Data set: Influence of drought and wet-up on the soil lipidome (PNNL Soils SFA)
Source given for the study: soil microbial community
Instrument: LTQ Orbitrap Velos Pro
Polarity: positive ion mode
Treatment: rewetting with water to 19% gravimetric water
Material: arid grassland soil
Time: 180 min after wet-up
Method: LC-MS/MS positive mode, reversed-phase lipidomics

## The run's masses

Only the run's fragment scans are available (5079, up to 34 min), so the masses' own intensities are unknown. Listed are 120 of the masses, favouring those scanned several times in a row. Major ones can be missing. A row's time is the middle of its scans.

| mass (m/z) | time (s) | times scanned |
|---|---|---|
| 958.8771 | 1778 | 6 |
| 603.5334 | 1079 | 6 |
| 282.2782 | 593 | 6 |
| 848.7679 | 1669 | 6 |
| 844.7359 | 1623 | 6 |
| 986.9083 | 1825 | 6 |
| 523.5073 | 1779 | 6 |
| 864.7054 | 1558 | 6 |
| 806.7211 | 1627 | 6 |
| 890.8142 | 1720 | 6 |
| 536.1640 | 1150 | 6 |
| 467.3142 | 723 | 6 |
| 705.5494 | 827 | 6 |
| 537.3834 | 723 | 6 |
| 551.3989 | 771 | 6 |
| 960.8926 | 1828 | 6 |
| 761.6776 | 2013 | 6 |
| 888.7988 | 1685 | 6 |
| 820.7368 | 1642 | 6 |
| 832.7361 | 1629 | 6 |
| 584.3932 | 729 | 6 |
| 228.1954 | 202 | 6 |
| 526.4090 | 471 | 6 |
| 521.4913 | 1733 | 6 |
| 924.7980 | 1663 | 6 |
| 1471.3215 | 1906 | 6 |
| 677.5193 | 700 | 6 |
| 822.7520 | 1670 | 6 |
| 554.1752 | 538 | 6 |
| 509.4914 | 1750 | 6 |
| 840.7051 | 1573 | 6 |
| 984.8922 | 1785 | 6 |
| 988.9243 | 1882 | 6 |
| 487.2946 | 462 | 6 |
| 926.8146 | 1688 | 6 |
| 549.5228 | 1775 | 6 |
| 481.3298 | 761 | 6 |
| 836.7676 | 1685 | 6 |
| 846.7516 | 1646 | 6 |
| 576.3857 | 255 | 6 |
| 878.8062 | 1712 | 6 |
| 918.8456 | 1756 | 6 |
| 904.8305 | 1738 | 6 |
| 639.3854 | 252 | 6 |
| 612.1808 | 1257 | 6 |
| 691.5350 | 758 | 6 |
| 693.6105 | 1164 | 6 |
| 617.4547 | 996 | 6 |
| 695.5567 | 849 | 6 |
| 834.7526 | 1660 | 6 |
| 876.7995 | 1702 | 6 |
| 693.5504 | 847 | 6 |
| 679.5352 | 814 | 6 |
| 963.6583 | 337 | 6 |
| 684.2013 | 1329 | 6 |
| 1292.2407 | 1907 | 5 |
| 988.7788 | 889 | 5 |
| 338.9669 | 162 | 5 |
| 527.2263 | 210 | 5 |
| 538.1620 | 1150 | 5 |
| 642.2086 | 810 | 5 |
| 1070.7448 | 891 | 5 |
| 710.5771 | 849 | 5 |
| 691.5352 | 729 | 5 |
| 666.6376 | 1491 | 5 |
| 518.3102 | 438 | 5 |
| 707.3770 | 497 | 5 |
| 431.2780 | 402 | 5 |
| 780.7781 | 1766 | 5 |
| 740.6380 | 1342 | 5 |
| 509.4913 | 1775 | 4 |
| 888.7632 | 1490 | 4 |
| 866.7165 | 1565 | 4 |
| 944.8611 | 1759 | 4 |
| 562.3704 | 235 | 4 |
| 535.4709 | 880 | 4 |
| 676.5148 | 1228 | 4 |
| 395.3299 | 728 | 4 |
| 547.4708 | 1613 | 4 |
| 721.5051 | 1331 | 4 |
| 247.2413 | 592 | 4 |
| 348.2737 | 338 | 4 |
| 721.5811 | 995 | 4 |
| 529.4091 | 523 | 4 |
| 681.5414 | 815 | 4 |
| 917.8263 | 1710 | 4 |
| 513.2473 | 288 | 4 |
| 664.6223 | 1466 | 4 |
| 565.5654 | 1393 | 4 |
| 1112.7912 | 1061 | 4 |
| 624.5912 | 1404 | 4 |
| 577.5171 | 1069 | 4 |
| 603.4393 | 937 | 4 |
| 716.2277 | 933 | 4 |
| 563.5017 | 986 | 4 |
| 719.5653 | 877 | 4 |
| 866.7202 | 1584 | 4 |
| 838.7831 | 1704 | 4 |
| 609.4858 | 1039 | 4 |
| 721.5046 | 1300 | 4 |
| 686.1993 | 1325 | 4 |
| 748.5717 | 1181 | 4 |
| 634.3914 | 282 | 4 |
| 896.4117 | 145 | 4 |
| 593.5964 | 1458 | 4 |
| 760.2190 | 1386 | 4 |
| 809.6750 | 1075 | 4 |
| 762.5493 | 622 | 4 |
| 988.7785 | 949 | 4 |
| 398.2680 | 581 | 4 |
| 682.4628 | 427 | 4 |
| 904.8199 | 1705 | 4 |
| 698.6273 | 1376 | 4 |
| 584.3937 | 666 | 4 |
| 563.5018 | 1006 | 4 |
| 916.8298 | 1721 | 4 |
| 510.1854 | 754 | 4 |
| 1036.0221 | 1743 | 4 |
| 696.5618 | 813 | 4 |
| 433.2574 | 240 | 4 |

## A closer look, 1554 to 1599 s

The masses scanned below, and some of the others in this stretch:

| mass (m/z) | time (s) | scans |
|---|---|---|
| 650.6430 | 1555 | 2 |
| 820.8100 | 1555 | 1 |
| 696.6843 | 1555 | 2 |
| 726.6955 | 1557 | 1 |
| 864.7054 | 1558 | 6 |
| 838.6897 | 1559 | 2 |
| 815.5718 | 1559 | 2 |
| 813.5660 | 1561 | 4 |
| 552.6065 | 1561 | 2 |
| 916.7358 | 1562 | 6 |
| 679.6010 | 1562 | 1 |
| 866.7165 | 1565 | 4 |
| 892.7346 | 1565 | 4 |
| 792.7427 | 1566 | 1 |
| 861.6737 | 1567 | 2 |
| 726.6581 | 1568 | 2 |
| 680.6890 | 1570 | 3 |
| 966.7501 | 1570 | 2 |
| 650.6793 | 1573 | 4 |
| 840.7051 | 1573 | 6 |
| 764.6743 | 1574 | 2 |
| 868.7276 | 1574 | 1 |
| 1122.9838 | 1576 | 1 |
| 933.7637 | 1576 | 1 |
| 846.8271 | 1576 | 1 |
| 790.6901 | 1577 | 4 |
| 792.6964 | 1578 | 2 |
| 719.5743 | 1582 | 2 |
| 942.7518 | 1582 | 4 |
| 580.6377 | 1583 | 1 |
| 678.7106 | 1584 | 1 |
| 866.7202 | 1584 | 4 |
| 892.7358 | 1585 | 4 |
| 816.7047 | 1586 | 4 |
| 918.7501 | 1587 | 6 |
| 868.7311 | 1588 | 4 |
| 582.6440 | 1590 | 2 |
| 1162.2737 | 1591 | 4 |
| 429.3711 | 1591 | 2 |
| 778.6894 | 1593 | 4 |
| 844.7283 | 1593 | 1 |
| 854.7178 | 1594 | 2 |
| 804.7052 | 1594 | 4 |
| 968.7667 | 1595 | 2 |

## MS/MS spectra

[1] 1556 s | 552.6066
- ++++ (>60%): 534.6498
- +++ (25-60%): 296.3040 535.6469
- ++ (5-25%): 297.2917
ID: Best ion formula, uncertain: C37H78NO+. A better scan would help confirm this.

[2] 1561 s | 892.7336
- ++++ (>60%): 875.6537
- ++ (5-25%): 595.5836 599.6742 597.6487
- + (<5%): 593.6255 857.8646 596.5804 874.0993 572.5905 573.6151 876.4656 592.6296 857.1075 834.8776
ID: Composition C57H98NO6+; not identified further. A better scan would help confirm this. Much of the strong signal is not assigned to this ion.

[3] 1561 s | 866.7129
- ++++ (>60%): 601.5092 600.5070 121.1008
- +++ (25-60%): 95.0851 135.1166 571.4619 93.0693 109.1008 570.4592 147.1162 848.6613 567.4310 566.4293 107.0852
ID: Best ion formula, uncertain: C55H94NO6+. What was isolated is the M+2 isotope of that ion. Estimated probability 0.53.

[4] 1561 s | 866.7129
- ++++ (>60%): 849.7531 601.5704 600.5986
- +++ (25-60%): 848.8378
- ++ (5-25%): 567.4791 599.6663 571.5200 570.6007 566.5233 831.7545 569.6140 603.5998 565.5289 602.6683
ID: Best ion formula, uncertain: C55H94NO6+. What was isolated is the M+2 isotope of that ion.

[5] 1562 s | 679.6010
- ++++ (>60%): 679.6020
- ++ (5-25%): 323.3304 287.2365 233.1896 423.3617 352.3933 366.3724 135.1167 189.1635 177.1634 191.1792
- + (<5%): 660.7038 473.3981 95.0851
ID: Tentatively CCCCCCCCCCCCCCCC(=O)OC1CCC2(C)C(CCC3(C)C2C(=O)C=C2C4C(C)C(C)CCC4(C)CCC23C)C1(C)C or a related isomer (C46H78O3, [M+H]+). Estimated probability 0.51.
Annotated peaks: 95.0851 C7H11+; 135.1167 C10H15+; 177.1634 C13H21+; 189.1635 C14H21+; 191.1792 C14H23+; 233.1896 C16H25O+; 287.2365 C20H31O+; 323.3304 C22H43O+; 423.3617 C30H47O+; 473.3981 C31H53O3+; 679.6020 precursor

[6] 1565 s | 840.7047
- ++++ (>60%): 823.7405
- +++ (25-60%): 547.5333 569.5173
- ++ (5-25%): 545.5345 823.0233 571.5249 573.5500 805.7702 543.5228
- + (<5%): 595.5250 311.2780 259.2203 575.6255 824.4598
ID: Best ion formula, uncertain: C53H94NO6+. A better scan would help confirm this.

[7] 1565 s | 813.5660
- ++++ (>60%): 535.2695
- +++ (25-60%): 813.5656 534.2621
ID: Likely formula C53H72N4O3 ([M+H]+, ion C53H73N4O3+). Estimated probability 0.83. Likely class: Tetrapyrroles and derivatives.
Annotated peaks: 534.2621 C33H34N4O3+•; 535.2695 C33H35N4O3+; 813.5656 precursor
Candidates for C53H72N4O3 [M+H]+, with the chance of each: 0.45 C=CC1=C(C)C2=NC1=CC1=NC(=CC3=C(C)C4=C(O)CC(=C5NC(=C2)C(C)C5CCC(=O)OCC=C(C)CCCC(C)CCCC(C)CCCC(C)C)C4=N3)C(CC)=C1C; 0.55 not listed

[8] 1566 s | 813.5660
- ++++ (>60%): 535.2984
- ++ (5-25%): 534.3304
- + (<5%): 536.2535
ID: Best ion formula, uncertain: C53H73N4O3+. A better scan would help confirm this.

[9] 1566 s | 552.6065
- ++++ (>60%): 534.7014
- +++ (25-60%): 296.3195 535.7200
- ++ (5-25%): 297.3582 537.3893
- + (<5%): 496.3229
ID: Best ion formula, uncertain: C37H78NO+. A better scan would help confirm this.

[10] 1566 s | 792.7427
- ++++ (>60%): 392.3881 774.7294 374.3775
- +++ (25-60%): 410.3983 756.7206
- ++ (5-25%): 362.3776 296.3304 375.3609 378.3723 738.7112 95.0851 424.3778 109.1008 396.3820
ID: Tentatively the lipid Cer 50:2;O4 (C50H97NO5, [M+H]+). Estimated probability 0.69.
Annotated peaks: 95.0851 C7H11+; 109.1008 C8H13+; 296.3304 C20H42N+; 362.3776 C25H48N+; 374.3775 C26H48N+; 375.3609 C26H47O+; 378.3723 C25H48NO+; 392.3881 C26H50NO+; 396.3820 C25H50NO2+; 410.3983 C26H52NO2+; 424.3778 C26H50NO3+; 738.7112 C50H92NO2+; 756.7206 C50H94NO3+; 774.7294 C50H96NO4+

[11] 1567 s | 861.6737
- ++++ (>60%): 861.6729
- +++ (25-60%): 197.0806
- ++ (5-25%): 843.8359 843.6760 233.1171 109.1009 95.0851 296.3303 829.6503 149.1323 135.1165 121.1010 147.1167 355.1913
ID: Precursor loses CH4O to 829.6503. By mass alone: 149.1323 C11H17+, 147.1167 C11H15+, 135.1165 C10H15+, 121.1010 C9H13+, 109.1009 C8H13+, 95.0851 C7H11+.

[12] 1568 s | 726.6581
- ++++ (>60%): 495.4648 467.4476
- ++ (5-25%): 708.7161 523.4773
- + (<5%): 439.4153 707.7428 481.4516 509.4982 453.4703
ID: Composition C44H88NO6+; not identified further. A better scan would help confirm this.

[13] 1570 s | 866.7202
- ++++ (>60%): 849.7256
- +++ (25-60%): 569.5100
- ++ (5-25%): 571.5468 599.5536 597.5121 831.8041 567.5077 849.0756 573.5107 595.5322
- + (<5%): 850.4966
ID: Best ion formula, uncertain: C55H96NO6+.

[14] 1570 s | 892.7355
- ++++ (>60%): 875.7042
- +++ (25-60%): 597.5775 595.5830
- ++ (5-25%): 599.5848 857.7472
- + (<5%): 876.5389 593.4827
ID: Best ion formula, uncertain: C57H98NO6+. A better scan would help confirm this.

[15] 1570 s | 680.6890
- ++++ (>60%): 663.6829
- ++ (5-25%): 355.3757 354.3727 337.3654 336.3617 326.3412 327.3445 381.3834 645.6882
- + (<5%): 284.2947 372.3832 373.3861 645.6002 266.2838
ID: Composition C44H90NO3+; not identified further.

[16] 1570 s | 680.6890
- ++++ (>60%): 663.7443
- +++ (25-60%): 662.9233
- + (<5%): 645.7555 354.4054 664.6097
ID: Composition C44H90NO3+; not identified further. A better scan would help confirm this. Much of the strong signal is not assigned to this ion.

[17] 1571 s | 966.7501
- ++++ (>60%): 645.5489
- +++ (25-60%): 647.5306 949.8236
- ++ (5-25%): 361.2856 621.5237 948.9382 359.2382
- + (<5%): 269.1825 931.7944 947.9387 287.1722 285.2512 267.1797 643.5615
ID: Best ion formula, uncertain: C63H100NO6+. A better scan would help confirm this.

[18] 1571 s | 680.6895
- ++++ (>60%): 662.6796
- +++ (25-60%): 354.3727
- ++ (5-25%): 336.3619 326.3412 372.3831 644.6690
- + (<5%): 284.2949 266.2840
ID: Likely the lipid Cer 44:0;O2 (C44H89NO3, [M+H]+). Estimated probability 0.87.
Annotated peaks: 326.3412 C21H44NO+; 336.3619 C23H46N+; 354.3727 C23H48NO+; 372.3831 C23H50NO2+; 644.6690 C44H86NO+; 662.6796 C44H88NO2+

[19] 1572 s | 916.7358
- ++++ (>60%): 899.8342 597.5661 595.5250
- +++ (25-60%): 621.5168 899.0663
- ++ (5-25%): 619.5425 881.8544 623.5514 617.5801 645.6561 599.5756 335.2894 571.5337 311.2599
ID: Best ion formula, uncertain: C59H98NO6+.

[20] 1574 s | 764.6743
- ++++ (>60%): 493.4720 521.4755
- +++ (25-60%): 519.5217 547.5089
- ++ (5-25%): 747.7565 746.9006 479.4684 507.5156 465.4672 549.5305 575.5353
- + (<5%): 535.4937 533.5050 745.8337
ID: Best ion formula, uncertain: C47H90NO6+.

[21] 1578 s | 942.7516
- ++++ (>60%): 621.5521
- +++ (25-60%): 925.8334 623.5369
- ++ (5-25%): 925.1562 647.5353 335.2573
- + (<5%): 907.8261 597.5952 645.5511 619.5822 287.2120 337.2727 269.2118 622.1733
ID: Best ion formula, uncertain: C61H100NO6+.

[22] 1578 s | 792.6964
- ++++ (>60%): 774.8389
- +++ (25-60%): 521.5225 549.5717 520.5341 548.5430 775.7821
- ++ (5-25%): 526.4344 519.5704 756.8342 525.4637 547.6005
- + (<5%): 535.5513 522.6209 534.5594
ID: Composition C49H92NO6+; not identified further. What was isolated is the M+2 isotope of that ion.

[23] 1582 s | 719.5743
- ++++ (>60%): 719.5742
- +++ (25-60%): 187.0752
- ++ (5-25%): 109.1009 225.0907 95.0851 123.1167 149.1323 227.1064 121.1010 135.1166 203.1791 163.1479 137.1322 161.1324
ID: Likely formula C51H74O2 ([M+H]+, ion C51H75O2+). Estimated probability 0.75.
Annotated peaks: 95.0851 C7H11+; 109.1009 C8H13+; 121.1010 C9H13+; 123.1167 C9H15+; 135.1166 C10H15+; 137.1322 C10H17+; 149.1323 C11H17+; 161.1324 C12H17+; 163.1479 C12H19+; 187.0752 C12H11O2+; 203.1791 C15H23+; 225.0907 C15H13O2+; 227.1064 C15H15O2+; 719.5742 precursor
Candidates for C51H74O2 [M+H]+, with the chance of each: 0.29 CC(C)=CCCC(C)=CCCC(C)=CCCC(C)=CCCC(C)=CCCC(C)=CCCC(C)=CCCC(C)CCC1=C(C)C(=O)c2ccccc2C1=O; 0.71 not listed

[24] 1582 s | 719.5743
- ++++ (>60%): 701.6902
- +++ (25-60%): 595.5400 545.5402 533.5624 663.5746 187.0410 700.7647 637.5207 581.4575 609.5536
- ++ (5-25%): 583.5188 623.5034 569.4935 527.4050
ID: Composition C51H75O2+; not identified further. A better scan would help confirm this. Much of the strong signal is not assigned to this ion.

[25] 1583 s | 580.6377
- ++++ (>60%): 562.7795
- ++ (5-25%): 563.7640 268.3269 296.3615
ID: Likely inorganic or metal-containing ion. A better scan would help confirm this. Estimated probability 0.78.

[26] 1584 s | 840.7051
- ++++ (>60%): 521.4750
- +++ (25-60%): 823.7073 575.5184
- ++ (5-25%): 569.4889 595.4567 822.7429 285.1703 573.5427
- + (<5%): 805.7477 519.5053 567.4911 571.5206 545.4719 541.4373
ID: Best ion formula, uncertain: C53H94NO6+. A better scan would help confirm this.

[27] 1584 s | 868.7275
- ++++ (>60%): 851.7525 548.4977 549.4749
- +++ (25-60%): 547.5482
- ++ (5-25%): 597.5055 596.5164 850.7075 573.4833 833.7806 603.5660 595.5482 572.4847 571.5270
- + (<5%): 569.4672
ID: Best ion formula, uncertain: C55H96NO6+. What was isolated is the M+2 isotope of that ion.

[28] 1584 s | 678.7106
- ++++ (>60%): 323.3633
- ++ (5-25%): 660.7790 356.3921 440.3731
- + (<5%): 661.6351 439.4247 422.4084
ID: Best ion formula, uncertain: C45H92NO2+. A better scan would help confirm this. Much of the strong signal is not assigned to this ion.

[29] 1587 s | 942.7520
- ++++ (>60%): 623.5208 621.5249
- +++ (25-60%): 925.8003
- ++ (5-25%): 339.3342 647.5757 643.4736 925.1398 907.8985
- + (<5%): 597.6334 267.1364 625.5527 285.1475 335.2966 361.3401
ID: Best ion formula, uncertain: C61H100NO6+. Estimated probability 0.80. Likely class: Glycerolipids.
Annotated peaks: 267.1364 C18H19O2+; 597.6334 C43H81+; 623.5208 C38H71O6+; 625.5527 C42H73O3+; 647.5757 C45H75O2+

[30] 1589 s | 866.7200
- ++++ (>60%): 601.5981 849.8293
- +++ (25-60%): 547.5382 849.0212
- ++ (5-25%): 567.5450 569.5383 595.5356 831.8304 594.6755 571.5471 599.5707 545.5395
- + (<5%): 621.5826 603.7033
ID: Best ion formula, uncertain: C55H96NO6+.

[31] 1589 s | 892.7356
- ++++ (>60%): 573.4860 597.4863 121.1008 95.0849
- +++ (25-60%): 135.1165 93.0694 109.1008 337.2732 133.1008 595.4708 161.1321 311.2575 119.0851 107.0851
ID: Level 3: TG 54:8 | C57H94O6 | [M+NH4]+.
Annotated peaks: 93.0694 C7H9+; 95.0849 C7H11+; 107.0851 C8H11+; 109.1008 C8H13+; 119.0851 C9H11+; 121.1008 C9H13+; 133.1008 C10H13+; 135.1165 C10H15+; 161.1321 C12H17+; 311.2575 C19H35O3+; 337.2732 C21H37O3+; 573.4860 C37H65O4+; 595.4708 C39H63O4+; 597.4863 C39H65O4+

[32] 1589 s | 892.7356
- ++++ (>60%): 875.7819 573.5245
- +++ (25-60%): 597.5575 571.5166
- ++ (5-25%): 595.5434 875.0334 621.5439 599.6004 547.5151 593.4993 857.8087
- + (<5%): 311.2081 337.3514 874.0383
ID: Best ion formula, uncertain: C57H98NO6+. Estimated probability 0.80. Likely class: Glycerolipids.
Annotated peaks: 573.5245 C38H69O3+; 593.4993 C36H67NO5+•; 595.5434 C41H71O2+; 597.5575 C41H73O2+; 599.6004 C41H77NO+•; 621.5439 C39H73O5+

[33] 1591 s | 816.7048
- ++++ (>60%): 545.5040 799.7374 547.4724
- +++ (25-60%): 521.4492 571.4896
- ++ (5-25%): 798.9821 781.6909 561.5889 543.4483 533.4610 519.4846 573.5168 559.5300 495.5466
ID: Best ion formula, uncertain: C51H94NO6+.

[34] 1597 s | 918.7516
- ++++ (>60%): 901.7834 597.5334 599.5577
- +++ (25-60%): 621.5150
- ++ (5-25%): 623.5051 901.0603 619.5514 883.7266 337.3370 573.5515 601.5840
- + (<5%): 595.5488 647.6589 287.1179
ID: Best ion formula, uncertain: C59H100NO6+.

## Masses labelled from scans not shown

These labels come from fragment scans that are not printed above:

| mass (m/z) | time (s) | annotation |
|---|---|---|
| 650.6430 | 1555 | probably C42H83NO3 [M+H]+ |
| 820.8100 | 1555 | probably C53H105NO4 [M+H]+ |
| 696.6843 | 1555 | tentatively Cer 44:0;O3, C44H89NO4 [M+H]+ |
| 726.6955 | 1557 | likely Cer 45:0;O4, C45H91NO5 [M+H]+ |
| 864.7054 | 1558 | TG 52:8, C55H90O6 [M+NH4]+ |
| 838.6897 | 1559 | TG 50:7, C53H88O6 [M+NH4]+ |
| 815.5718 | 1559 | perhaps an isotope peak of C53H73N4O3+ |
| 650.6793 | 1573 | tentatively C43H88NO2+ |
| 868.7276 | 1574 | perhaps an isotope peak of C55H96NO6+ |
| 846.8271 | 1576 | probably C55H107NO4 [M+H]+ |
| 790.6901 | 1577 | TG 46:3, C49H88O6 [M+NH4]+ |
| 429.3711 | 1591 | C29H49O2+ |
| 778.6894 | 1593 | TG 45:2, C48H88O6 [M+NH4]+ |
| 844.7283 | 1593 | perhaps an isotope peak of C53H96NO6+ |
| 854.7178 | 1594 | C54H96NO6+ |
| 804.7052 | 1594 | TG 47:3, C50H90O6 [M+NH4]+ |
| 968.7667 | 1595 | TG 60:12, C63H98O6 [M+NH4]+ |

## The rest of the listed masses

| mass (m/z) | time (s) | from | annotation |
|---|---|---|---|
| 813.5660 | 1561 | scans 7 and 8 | probably C53H72N4O3 [M+H]+ |
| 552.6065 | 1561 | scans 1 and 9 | tentatively C37H78NO+ |
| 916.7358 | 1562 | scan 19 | tentatively C59H98NO6+ |
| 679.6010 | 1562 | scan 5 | tentatively CCCCCCCCCCCCCCCC(=O)OC1CCC2(C)C(CCC3(C)C2C(=O)C=C2C4C(C)C(C)CCC4(C)CCC23C)C1(C)C or an isomer, C46H78O3 [M+H]+ |
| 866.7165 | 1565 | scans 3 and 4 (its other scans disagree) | perhaps an isotope peak of C55H94NO6+ |
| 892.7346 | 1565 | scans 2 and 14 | probably C57H98NO6+ (the spectrum may be mixed) |
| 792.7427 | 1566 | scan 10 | tentatively Cer 50:2;O4, C50H97NO5 [M+H]+ |
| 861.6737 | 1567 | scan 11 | not assigned |
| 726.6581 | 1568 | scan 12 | probably C44H88NO6+ |
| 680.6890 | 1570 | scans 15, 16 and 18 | likely Cer 44:0;O2, C44H89NO3 [M+H]+ |
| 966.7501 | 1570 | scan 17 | tentatively C63H100NO6+ |
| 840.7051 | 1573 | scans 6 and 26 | tentatively C53H94NO6+ |
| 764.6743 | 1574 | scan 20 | tentatively C47H90NO6+ |
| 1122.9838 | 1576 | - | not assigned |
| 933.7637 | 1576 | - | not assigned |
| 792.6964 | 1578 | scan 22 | perhaps an isotope peak of C49H92NO6+ |
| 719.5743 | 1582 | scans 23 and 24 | probably C51H74O2 [M+H]+ |
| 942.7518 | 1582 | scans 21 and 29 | tentatively C61H100NO6+ |
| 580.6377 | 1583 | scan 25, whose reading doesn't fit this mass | not assigned |
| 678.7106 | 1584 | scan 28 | tentatively C45H92NO2+ (the spectrum may be mixed) |
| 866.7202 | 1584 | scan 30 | tentatively C55H96NO6+ |
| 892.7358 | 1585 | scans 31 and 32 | TG 54:8, C57H94O6 [M+NH4]+ |
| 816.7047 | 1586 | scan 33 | tentatively C51H94NO6+ |
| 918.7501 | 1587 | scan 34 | tentatively C59H100NO6+ |
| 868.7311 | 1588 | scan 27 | perhaps an isotope peak of C55H96NO6+ |
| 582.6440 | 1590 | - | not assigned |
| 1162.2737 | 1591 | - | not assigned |